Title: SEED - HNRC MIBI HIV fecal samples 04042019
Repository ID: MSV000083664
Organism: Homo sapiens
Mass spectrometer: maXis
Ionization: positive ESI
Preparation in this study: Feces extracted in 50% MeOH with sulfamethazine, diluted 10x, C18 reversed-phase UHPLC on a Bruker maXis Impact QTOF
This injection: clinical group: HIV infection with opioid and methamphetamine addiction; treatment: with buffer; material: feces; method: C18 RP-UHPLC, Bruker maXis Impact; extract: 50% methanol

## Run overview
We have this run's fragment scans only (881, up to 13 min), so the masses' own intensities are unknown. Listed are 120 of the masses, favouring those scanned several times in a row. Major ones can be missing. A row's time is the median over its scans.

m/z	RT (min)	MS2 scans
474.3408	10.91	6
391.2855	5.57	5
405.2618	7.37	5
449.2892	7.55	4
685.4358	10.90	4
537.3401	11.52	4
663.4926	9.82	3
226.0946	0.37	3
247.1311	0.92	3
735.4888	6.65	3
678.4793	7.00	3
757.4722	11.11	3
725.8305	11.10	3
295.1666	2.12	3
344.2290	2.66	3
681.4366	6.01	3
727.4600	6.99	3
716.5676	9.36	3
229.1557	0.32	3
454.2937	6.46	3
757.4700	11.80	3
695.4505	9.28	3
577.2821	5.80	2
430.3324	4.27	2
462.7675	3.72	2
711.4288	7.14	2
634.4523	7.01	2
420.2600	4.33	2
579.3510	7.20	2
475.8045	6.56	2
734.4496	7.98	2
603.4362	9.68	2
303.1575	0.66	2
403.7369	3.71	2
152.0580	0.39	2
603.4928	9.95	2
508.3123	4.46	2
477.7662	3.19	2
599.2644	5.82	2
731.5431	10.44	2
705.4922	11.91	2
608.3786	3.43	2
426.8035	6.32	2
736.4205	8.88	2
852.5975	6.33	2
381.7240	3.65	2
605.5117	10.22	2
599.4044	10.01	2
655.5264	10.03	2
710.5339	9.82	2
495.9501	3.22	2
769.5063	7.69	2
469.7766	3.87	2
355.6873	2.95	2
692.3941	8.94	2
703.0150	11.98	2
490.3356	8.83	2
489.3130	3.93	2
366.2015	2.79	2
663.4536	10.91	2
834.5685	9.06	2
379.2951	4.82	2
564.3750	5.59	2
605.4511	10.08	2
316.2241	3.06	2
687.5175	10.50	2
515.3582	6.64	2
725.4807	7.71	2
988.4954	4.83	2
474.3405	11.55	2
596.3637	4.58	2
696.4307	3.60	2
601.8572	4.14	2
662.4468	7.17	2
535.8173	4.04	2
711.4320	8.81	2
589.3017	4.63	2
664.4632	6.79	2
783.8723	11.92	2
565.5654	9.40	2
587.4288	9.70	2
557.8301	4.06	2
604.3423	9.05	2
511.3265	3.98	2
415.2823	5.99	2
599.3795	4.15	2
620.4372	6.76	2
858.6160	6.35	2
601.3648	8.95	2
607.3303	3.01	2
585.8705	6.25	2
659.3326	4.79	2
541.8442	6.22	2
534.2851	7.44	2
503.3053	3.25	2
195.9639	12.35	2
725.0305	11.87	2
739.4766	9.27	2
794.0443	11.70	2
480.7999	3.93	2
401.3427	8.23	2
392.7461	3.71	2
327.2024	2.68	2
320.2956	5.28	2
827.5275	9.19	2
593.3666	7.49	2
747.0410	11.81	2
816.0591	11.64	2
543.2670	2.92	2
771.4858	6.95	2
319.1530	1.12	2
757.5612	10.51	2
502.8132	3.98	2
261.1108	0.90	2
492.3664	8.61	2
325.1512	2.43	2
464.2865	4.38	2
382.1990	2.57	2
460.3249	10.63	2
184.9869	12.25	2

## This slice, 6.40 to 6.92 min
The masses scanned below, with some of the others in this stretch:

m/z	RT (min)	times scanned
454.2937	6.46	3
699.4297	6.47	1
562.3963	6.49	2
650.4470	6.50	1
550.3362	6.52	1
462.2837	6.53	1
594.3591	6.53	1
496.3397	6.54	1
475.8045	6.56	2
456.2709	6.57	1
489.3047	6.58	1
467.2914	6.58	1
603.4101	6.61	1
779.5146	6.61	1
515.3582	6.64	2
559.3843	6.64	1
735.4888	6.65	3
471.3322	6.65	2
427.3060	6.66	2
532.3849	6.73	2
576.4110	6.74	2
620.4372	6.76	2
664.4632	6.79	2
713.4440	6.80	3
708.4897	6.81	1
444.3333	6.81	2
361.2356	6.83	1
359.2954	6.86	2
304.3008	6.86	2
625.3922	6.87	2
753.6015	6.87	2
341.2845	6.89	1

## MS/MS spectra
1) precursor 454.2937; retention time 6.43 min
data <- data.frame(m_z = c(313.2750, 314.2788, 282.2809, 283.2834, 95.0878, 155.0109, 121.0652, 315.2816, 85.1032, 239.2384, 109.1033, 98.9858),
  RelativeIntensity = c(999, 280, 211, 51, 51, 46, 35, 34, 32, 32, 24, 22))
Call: Fragments are those of a lysophosphatidylethanolamine. Mass fits LPE 16:0, C21H44NO7P, as [M+H]+.
Peak assignments: 155.0109: C3H8O5P+ | 282.2809: C18H36NO+ | 313.2750: C19H37O3+

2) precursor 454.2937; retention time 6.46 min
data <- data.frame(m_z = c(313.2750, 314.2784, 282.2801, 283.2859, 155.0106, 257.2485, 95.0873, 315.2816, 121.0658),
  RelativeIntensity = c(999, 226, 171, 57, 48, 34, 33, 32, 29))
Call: Fragments are those of a lysophosphatidylethanolamine. Mass fits LPE 16:0, C21H44NO7P, as [M+H]+.
Peak assignments: 155.0106: C3H8O5P+ | 282.2801: C18H36NO+ | 313.2750: C19H37O3+

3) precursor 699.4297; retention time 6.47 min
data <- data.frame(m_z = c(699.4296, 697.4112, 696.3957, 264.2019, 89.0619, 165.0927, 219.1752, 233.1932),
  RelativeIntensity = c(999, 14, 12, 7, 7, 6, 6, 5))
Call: Composition C35H64NaO12+; not identified further. This ion alone may not settle the call.

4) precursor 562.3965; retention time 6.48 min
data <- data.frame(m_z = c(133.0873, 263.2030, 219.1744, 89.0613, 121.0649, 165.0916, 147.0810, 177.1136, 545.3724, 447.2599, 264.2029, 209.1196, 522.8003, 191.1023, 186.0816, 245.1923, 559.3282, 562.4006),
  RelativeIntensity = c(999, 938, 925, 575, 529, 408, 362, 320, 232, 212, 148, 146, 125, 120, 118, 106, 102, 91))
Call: Ion C29H56NO9+, likely [M+NH4]+ of C29H52O9; structure open. (p = 0.95). Class: Benzene and substituted derivatives.
Peak assignments: 89.0613: C4H9O2+ | 121.0649: C8H9O+ | 133.0873: C6H13O3+ | 147.0810: C10H11O+ | 165.0916: C10H13O2+ | 177.1136: C8H17O4+ | 209.1196: C12H17O3+ | 219.1744: C15H23O+ | 245.1923: C17H25O+ | 263.2030: C17H27O2+ | 447.2599: C22H39O9+ | 545.3724: C29H53O9+ (NH3 lost) | 562.4006: C29H56NO9+ precursor

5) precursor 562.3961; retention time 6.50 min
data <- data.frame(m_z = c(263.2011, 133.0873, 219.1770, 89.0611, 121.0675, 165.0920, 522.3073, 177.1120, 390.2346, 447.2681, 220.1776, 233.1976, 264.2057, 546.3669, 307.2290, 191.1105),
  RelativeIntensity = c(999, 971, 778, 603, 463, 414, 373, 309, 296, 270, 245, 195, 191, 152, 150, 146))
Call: Ion C29H56NO9+, likely [M+NH4]+ of C29H52O9; structure open. (p = 0.95). Class: Benzene and substituted derivatives.
Peak assignments: 89.0611: C4H9O2+ | 133.0873: C6H13O3+ | 165.0920: C10H13O2+ | 177.1120: C8H17O4+ | 219.1770: C15H23O+ | 263.2011: C17H27O2+ | 307.2290: C19H31O3+ | 546.3669: C28H52NO9+ (CH4 lost)

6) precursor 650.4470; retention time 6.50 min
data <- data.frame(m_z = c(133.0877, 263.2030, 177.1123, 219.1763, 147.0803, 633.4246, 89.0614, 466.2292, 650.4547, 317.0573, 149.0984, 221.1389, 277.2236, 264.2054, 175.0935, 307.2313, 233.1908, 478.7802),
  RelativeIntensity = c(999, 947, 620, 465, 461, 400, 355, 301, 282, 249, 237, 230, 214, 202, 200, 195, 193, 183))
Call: Composition C33H64NO11+; not identified further. (p = 0.97).
Peak assignments: 89.0614: C4H9O2+ | 133.0877: C6H13O3+ | 147.0803: C10H11O+ | 149.0984: C10H13O+ | 177.1123: C8H17O4+ | 219.1763: C15H23O+ | 221.1389: C10H21O5+ | 233.1908: C16H25O+ | 263.2030: C17H27O2+ | 466.2292: C20H36NO11+ | 633.4246: C33H61O11+ (NH3 lost) | 650.4547: C33H64NO11+ precursor

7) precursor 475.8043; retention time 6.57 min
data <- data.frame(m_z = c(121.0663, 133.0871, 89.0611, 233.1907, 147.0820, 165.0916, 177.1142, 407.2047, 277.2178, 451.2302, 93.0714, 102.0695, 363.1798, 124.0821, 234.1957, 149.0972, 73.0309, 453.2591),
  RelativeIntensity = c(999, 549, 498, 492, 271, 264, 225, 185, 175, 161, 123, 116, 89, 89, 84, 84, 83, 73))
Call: Fragments with one fitting formula: 93.0714 C7H9+, 89.0611 C4H9O2+.

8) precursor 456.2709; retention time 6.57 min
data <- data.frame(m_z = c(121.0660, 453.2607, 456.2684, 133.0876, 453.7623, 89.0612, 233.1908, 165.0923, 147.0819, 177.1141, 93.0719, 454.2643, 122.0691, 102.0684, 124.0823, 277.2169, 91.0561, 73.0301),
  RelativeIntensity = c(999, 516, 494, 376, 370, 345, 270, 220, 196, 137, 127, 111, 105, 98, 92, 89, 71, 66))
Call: Fragments with one fitting formula: 93.0719 C7H9+, 89.0612 C4H9O2+, 73.0301 C3H5O2+.

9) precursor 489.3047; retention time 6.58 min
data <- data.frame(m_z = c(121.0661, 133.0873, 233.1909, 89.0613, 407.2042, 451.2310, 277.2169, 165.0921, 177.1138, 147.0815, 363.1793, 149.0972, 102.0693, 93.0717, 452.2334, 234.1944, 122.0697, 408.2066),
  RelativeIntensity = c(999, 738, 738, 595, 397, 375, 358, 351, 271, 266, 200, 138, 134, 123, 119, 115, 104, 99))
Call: Fragments with one fitting formula: 93.0717 C7H9+, 89.0613 C4H9O2+.

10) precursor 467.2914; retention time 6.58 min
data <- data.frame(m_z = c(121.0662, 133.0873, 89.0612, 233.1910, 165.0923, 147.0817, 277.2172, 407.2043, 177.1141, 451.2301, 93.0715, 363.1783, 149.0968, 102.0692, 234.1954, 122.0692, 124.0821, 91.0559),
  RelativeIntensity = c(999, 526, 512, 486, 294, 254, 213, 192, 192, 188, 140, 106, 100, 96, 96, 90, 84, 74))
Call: Fragments with one fitting formula: 93.0715 C7H9+, 91.0559 C7H7+, 89.0612 C4H9O2+.

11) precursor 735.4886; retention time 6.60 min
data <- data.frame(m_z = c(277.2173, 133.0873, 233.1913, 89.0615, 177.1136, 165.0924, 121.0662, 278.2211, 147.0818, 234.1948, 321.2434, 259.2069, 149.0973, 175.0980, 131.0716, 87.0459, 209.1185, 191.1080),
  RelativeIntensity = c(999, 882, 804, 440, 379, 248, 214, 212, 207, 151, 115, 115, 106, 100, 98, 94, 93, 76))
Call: Ion formula probably C38H71O13+. This scan alone may not settle the call. (p = 0.89).
Peak assignments: 87.0459: C4H7O2+ | 89.0615: C4H9O2+ | 121.0662: C8H9O+ | 131.0716: C6H11O3+ | 133.0873: C6H13O3+ | 147.0818: C10H11O+ | 149.0973: C10H13O+ | 165.0924: C10H13O2+ | 175.0980: C8H15O4+ | 177.1136: C8H17O4+ | 191.1080: C12H15O2+ | 209.1185: C12H17O3+ | 233.1913: C16H25O+ | 259.2069: C18H27O+ | 277.2173: C18H29O2+ | 321.2434: C20H33O3+

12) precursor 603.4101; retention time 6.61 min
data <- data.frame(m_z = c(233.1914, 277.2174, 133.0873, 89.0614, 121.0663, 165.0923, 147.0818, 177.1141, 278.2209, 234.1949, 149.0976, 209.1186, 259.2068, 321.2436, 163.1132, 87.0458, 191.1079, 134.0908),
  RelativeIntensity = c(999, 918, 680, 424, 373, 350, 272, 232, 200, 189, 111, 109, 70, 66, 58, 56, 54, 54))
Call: Tentatively Igepal CA, CC(C)(C)CC(C)(C)c1ccc(OCCOCCOCCOCCOCCOCCOCCOCCOCCO)cc1 (C32H58O10, [M+H]+). (p = 0.54). Class: Benzene and substituted derivatives.
Candidates for C32H58O10 [M+H]+, with the chance of each: 54% Igepal CA, CC(C)(C)CC(C)(C)c1ccc(OCCOCCOCCOCCOCCOCCOCCOCCOCCO)cc1 | 46% none of these
Peak assignments: 87.0458: C4H7O2+ | 89.0614: C4H9O2+ | 121.0663: C8H9O+ | 133.0873: C6H13O3+ | 147.0818: C10H11O+ | 149.0976: C10H13O+ | 163.1132: C11H15O+ | 165.0923: C10H13O2+ | 177.1141: C8H17O4+ | 191.1079: C12H15O2+ | 209.1186: C12H17O3+ | 233.1914: C16H25O+ | 259.2068: C18H27O+ | 277.2174: C18H29O2+ | 321.2436: C20H33O3+

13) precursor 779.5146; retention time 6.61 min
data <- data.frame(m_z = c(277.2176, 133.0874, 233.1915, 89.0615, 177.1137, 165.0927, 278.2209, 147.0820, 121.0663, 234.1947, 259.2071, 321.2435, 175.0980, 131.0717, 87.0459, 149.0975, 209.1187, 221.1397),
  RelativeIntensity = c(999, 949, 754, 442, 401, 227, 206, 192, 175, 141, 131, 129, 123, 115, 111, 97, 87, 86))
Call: Ion formula probably C40H75O14+. (p = 0.74).
Peak assignments: 87.0459: C4H7O2+ | 89.0615: C4H9O2+ | 121.0663: C8H9O+ | 131.0717: C6H11O3+ | 133.0874: C6H13O3+ | 147.0820: C10H11O+ | 149.0975: C10H13O+ | 165.0927: C10H13O2+ | 175.0980: C8H15O4+ | 177.1137: C8H17O4+ | 209.1187: C12H17O3+ | 221.1397: C10H21O5+ | 233.1915: C16H25O+ | 259.2071: C18H27O+ | 277.2176: C18H29O2+ | 321.2435: C20H33O3+

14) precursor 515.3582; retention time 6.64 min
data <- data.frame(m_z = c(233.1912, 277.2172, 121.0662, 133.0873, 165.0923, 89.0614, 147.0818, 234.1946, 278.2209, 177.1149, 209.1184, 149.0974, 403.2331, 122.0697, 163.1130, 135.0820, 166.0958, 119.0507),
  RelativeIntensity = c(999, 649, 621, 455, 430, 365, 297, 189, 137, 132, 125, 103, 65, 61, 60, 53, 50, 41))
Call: Tentatively CC(C)(C)CC(C)(C)c1ccc(OCCOCCOCCOCCOCCOCCOCCO)cc1 (C28H50O8, [M+H]+). (p = 0.65). Class: Benzene and substituted derivatives.
Candidates for C28H50O8 [M+H]+, with the chance of each: 65% CC(C)(C)CC(C)(C)c1ccc(OCCOCCOCCOCCOCCOCCOCCO)cc1 | 3% CCCCCCCCc1ccc(OCCOCCOCCOCCOCCOCCOCCO)cc1 | 32% none of these
Peak assignments: 119.0507: C8H7O+ | 121.0662: C8H9O+ | 135.0820: C9H11O+ | 147.0818: C10H11O+ | 149.0974: C10H13O+ | 163.1130: C11H15O+ | 165.0923: C10H13O2+ | 209.1184: C12H17O3+ | 233.1912: C16H25O+ | 277.2172: C18H29O2+ | 403.2331: C20H35O8+

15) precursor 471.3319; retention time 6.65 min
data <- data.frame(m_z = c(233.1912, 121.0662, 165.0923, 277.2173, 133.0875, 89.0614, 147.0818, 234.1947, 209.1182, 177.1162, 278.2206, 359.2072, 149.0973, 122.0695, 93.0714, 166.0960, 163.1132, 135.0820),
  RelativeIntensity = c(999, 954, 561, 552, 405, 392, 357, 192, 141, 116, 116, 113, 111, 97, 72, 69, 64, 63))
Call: Tentatively CC(C)(C)CC(C)(C)c1ccc(OCCOCCOCCOCCOCCOCCO)cc1 (C26H46O7, [M+H]+). (p = 0.64). Class: Benzene and substituted derivatives.
Candidates for C26H46O7 [M+H]+, with the chance of each: 64% CC(C)(C)CC(C)(C)c1ccc(OCCOCCOCCOCCOCCOCCO)cc1 | 36% none of these
Peak assignments: 93.0714: C7H9+ | 121.0662: C8H9O+ | 135.0820: C9H11O+ | 147.0818: C10H11O+ | 149.0973: C10H13O+ | 163.1132: C11H15O+ | 165.0923: C10H13O2+ | 209.1182: C12H17O3+ | 233.1912: C16H25O+ | 277.2173: C18H29O2+ | 359.2072: C18H31O7+

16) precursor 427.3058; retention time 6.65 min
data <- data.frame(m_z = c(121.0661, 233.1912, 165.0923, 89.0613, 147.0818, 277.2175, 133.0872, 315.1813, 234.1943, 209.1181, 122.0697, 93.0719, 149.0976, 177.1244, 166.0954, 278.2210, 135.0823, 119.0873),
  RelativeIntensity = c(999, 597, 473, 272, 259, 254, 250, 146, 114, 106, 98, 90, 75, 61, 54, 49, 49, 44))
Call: Likely CC(C)(C)CC(C)(C)c1ccc(OCCOCCOCCOCCOCCO)cc1 (C24H42O6, [M+H]+). (p = 0.72). Class: Benzene and substituted derivatives.
Candidates for C24H42O6 [M+H]+, with the chance of each: 72% CC(C)(C)CC(C)(C)c1ccc(OCCOCCOCCOCCOCCO)cc1 | 3% CCCCCC(C)(C)c1ccc(OCCOCCOCCOCCOCCO)cc1 | 25% none of these
Peak assignments: 93.0719: C7H9+ | 119.0873: C9H11+ | 121.0661: C8H9O+ | 135.0823: C9H11O+ | 147.0818: C10H11O+ | 149.0976: C10H13O+ | 165.0923: C10H13O2+ | 209.1181: C12H17O3+ | 233.1912: C16H25O+ (piece *CCOc1ccc(C(C)(C)CC(C)(C)C)cc1) | 277.2175: C18H29O2+ (piece *CCOCCOc1ccc(C(C)(C)CC(C)(C)C)cc1) | 315.1813: C16H27O6+ (piece *c1ccc(OCCOCCOCCOCCOCCO)cc1)

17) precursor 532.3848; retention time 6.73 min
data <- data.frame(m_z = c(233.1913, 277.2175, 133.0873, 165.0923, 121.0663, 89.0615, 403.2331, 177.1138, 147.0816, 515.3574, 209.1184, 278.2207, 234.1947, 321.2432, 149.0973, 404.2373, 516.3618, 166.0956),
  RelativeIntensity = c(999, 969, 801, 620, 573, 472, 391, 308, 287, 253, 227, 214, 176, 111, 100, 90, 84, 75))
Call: Likely CC(C)(C)CC(C)(C)c1ccc(OCCOCCOCCOCCOCCOCCOCCO)cc1 (C28H50O8, [M+NH4]+). (p = 0.76). Class: Benzene and substituted derivatives.
Candidates for C28H50O8 [M+NH4]+, with the chance of each: 76% CC(C)(C)CC(C)(C)c1ccc(OCCOCCOCCOCCOCCOCCOCCO)cc1 | 24% none of these
Peak assignments: 121.0663: C8H9O+ | 147.0816: C10H11O+ | 149.0973: C10H13O+ | 165.0923: C10H13O2+ | 209.1184: C12H17O3+ | 233.1913: C16H25O+ (piece *CCOc1ccc(C(C)(C)CC(C)(C)C)cc1) | 277.2175: C18H29O2+ (piece *CCOCCOc1ccc(C(C)(C)CC(C)(C)C)cc1) | 403.2331: C20H35O8+ (piece *c1ccc(OCCOCCOCCOCCOCCOCCOCCO)cc1) | 515.3574: C28H51O8+ (NH3 lost)

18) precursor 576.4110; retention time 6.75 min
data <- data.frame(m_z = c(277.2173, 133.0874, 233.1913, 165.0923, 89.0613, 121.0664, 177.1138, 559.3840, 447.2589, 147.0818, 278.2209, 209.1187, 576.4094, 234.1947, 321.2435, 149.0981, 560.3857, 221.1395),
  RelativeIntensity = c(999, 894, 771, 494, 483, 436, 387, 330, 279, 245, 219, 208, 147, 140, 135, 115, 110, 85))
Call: Tentatively Anapoe-X-114, CC(C)(C)CC(C)(C)c1ccc(OCCOCCOCCOCCOCCOCCOCCOCCO)cc1 (C30H54O9, [M+NH4]+). (p = 0.59). Class: Benzene and substituted derivatives.
Candidates for C30H54O9 [M+NH4]+, with the chance of each: 59% Anapoe-X-114, CC(C)(C)CC(C)(C)c1ccc(OCCOCCOCCOCCOCCOCCOCCOCCO)cc1 | 41% none of these
Peak assignments: 89.0613: C4H9O2+ | 121.0664: C8H9O+ | 133.0874: C6H13O3+ | 147.0818: C10H11O+ | 149.0981: C10H13O+ | 165.0923: C10H13O2+ | 177.1138: C8H17O4+ | 209.1187: C12H17O3+ | 221.1395: C10H21O5+ | 233.1913: C16H25O+ | 277.2173: C18H29O2+ | 447.2589: C22H39O9+ | 559.3840: C30H55O9+ (NH3 lost) | 576.4094: C30H58NO9+ precursor

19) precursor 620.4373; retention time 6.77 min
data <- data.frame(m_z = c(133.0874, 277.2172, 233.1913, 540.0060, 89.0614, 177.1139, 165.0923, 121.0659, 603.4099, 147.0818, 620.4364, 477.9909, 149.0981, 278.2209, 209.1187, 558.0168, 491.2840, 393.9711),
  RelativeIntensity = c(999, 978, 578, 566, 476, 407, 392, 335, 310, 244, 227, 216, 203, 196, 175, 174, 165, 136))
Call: Tentatively CCCCCCCCc1ccc(OCCOCCOCCOCCOCCOCCOCCOCCOCCO)cc1 or a related isomer (C32H58O10, [M+NH4]+). (p = 0.52). Class: Benzene and substituted derivatives.
Peak assignments: 89.0614: C4H9O2+ | 121.0659: C8H9O+ | 133.0874: C6H13O3+ | 147.0818: C10H11O+ | 149.0981: C10H13O+ | 165.0923: C10H13O2+ | 177.1139: C8H17O4+ | 209.1187: C12H17O3+ | 233.1913: C16H25O+ | 277.2172: C18H29O2+ | 491.2840: C24H43O10+ | 603.4099: C32H59O10+ (NH3 lost) | 620.4364: C32H62NO10+ precursor

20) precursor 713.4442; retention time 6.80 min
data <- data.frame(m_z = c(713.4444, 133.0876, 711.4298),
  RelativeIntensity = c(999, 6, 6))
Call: Ion C36H66NaO12+, likely [M+Na]+ of C36H66O12; structure open. This ion alone may not settle the call. (p = 0.91).
Peak assignments: 133.0876: C6H13O3+ | 713.4444: C36H66NaO12+ precursor

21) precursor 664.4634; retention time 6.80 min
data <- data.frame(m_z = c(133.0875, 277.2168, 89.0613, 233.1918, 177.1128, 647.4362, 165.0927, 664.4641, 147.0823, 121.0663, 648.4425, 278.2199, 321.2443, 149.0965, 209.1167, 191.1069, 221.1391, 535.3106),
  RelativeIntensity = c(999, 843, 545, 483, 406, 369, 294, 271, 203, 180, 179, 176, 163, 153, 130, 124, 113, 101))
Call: Ion C34H66NO11+, likely [M+NH4]+ of C34H62O11; structure open. (p = 0.95).
Candidates for C34H62O11 [M+NH4]+, with the chance of each: 48% Oxtoxynol-10, CC(C)(C)CC(C)(C)c1ccc(OCCOCCOCCOCCOCCOCCOCCOCCOCCOCCO)cc1 | 10% CCCCCCCCc1ccc(OCCOCCOCCOCCOCCOCCOCCOCCOCCOCCO)cc1 | 42% none of these
Peak assignments: 89.0613: C4H9O2+ | 121.0663: C8H9O+ | 133.0875: C6H13O3+ | 147.0823: C10H11O+ | 149.0965: C10H13O+ | 165.0927: C10H13O2+ | 177.1128: C8H17O4+ | 191.1069: C12H15O2+ | 221.1391: C10H21O5+ | 233.1918: C16H25O+ | 277.2168: C18H29O2+ | 321.2443: C20H33O3+ | 535.3106: C26H47O11+ | 647.4362: C34H63O11+ (NH3 lost) | 664.4641: C34H66NO11+ precursor

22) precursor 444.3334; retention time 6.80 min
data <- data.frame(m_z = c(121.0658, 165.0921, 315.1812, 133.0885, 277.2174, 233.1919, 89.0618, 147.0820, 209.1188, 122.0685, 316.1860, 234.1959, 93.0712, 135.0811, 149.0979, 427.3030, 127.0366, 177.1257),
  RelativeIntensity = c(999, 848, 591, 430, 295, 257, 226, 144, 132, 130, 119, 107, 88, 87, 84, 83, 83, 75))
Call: Composition C24H46NO6+; not identified further. (p = 1.00). Class: Benzene and substituted derivatives.
Peak assignments: 93.0712: C7H9+ | 121.0658: C8H9O+ | 135.0811: C9H11O+ | 147.0820: C10H11O+ | 149.0979: C10H13O+ | 165.0921: C10H13O2+ | 209.1188: C12H17O3+ | 233.1919: C16H25O+ | 315.1812: C16H27O6+

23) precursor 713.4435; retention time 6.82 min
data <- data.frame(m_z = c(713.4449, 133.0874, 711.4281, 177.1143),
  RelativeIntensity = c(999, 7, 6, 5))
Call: Ion C36H66NaO12+, likely [M+Na]+ of C36H66O12; structure open. This ion alone may not settle the call. (p = 0.90).
Peak assignments: 133.0874: C6H13O3+ | 177.1143: C8H17O4+ | 713.4449: C36H66NaO12+ precursor

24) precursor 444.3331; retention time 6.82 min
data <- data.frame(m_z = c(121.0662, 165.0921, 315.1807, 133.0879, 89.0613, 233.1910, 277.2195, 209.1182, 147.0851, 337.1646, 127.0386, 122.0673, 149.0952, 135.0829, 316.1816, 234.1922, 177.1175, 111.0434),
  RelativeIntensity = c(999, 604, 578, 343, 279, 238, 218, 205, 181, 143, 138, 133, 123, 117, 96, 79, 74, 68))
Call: Tentatively CC(C)(C)CC(C)(C)c1ccc(OCCOCCOCCOCCOCCO)cc1 (C24H42O6, [M+NH4]+). (p = 0.67). Class: Benzene and substituted derivatives.
Candidates for C24H42O6 [M+NH4]+, with the chance of each: 67% CC(C)(C)CC(C)(C)c1ccc(OCCOCCOCCOCCOCCO)cc1 | 4% CCCCCC(C)(C)c1ccc(OCCOCCOCCOCCOCCO)cc1 | 29% none of these
Peak assignments: 111.0434: C6H7O2+ | 121.0662: C8H9O+ | 127.0386: C6H7O3+ | 135.0829: C9H11O+ | 165.0921: C10H13O2+ | 209.1182: C12H17O3+ | 233.1910: C16H25O+ | 315.1807: C16H27O6+

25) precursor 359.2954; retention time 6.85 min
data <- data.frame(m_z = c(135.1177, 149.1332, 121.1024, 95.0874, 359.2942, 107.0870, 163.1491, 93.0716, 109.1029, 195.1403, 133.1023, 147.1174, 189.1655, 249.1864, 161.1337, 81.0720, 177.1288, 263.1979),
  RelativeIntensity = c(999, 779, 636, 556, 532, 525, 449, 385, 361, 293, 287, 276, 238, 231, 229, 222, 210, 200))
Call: Composition C24H39O2+; not identified further. (p = 1.00). Class: Steroids and steroid derivatives.
Peak assignments: 81.0720: C6H9+ | 93.0716: C7H9+ | 95.0874: C7H11+ | 107.0870: C8H11+ | 109.1029: C8H13+ | 121.1024: C9H13+ | 133.1023: C10H13+ | 135.1177: C10H15+ | 147.1174: C11H15+ | 149.1332: C11H17+ | 161.1337: C12H17+ | 163.1491: C12H19+ | 177.1288: C12H17O+ | 189.1655: C14H21+ | 195.1403: C12H19O2+ | 249.1864: C16H25O2+ | 359.2942: C24H39O2+ precursor

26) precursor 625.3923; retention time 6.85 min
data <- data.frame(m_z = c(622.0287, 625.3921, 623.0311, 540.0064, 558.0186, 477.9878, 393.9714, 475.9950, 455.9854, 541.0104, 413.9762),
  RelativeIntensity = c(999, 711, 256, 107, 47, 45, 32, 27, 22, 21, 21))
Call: Composition C32H58NaO10+; not identified further. This ion alone may not settle the call. Some main peaks are unassigned, so the spectrum may be mixed.

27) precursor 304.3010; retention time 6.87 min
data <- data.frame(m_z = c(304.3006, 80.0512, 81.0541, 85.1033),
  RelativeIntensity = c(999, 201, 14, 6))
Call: Cetylpyridinium, CCCCCCCCCCCCCCCC[n+]1ccccc1 or a close isomer (C21H38N, [M]+). (p = 0.97). Class: Pyridines and derivatives.
Peak assignments: 80.0512: C5H6N+ | 304.3006: C21H38N+ precursor

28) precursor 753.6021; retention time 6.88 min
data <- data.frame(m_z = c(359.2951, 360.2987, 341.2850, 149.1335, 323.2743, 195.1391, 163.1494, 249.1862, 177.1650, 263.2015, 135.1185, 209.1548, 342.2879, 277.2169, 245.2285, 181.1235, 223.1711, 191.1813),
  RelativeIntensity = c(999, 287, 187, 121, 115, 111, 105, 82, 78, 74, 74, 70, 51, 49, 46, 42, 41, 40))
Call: Composition C48H81O6+; not identified further. (p = 1.00). Class: Steroids and steroid derivatives.
Peak assignments: 135.1185: C10H15+ | 149.1335: C11H17+ | 163.1494: C12H19+ | 177.1650: C13H21+ | 181.1235: C11H17O2+ | 191.1813: C14H23+ | 195.1391: C12H19O2+ | 209.1548: C13H21O2+ | 223.1711: C14H23O2+ | 245.2285: C18H29+ | 249.1862: C16H25O2+ | 263.2015: C17H27O2+ | 277.2169: C18H29O2+ | 323.2743: C24H35+ | 341.2850: C24H37O+ | 359.2951: C24H39O2+

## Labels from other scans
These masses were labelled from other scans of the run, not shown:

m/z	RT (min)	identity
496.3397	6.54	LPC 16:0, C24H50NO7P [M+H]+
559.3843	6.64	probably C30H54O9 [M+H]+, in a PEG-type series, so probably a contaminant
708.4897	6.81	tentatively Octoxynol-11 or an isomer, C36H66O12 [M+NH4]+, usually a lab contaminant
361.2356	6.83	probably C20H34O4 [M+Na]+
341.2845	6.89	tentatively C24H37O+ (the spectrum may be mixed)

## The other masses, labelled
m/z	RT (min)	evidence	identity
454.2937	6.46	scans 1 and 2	LPE 16:0, C21H44NO7P [M+H]+
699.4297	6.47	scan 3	probably C35H64NaO12+
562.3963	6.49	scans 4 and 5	probably C29H52O9 [M+NH4]+
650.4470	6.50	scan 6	C33H64NO11+
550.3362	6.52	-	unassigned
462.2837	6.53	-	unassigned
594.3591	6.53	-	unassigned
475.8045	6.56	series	probably an ethoxylated polymer, in a series with steps of C2H4O
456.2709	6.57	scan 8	unassigned
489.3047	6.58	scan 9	unassigned
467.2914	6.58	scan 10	unassigned
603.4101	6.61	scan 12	tentatively Igepal CA, C32H58O10 [M+H]+, usually a lab contaminant
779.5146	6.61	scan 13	tentatively C40H75O14+
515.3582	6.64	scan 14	tentatively CC(C)(C)CC(C)(C)c1ccc(OCCOCCOCCOCCOCCOCCOCCO)cc1, C28H50O8 [M+H]+, usually a lab contaminant
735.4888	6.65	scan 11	tentatively C38H71O13+
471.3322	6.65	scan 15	tentatively CC(C)(C)CC(C)(C)c1ccc(OCCOCCOCCOCCOCCOCCO)cc1, C26H46O7 [M+H]+, usually a lab contaminant
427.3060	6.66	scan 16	likely CC(C)(C)CC(C)(C)c1ccc(OCCOCCOCCOCCOCCO)cc1, C24H42O6 [M+H]+, usually a lab contaminant
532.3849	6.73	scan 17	likely CC(C)(C)CC(C)(C)c1ccc(OCCOCCOCCOCCOCCOCCOCCO)cc1, C28H50O8 [M+NH4]+, usually a lab contaminant
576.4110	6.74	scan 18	tentatively Anapoe-X-114, C30H54O9 [M+NH4]+, usually a lab contaminant
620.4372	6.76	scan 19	tentatively CCCCCCCCc1ccc(OCCOCCOCCOCCOCCOCCOCCOCCOCCO)cc1 or an isomer, C32H58O10 [M+NH4]+, usually a lab contaminant
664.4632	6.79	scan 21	probably C34H62O11 [M+NH4]+, in a PEG-type series, so probably a contaminant
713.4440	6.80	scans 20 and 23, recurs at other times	probably C36H66O12 [M+Na]+ (perhaps background, or a peak's tail)
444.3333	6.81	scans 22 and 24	tentatively CC(C)(C)CC(C)(C)c1ccc(OCCOCCOCCOCCOCCO)cc1, C24H42O6 [M+NH4]+, usually a lab contaminant
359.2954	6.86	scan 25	C24H39O2+
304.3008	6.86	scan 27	Cetylpyridinium or an isomer, C21H38N [M]+, usually a lab contaminant
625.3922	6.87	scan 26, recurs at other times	probably C32H58NaO10+ (the spectrum may be mixed) (perhaps background, or a peak's tail)
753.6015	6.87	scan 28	C48H81O6+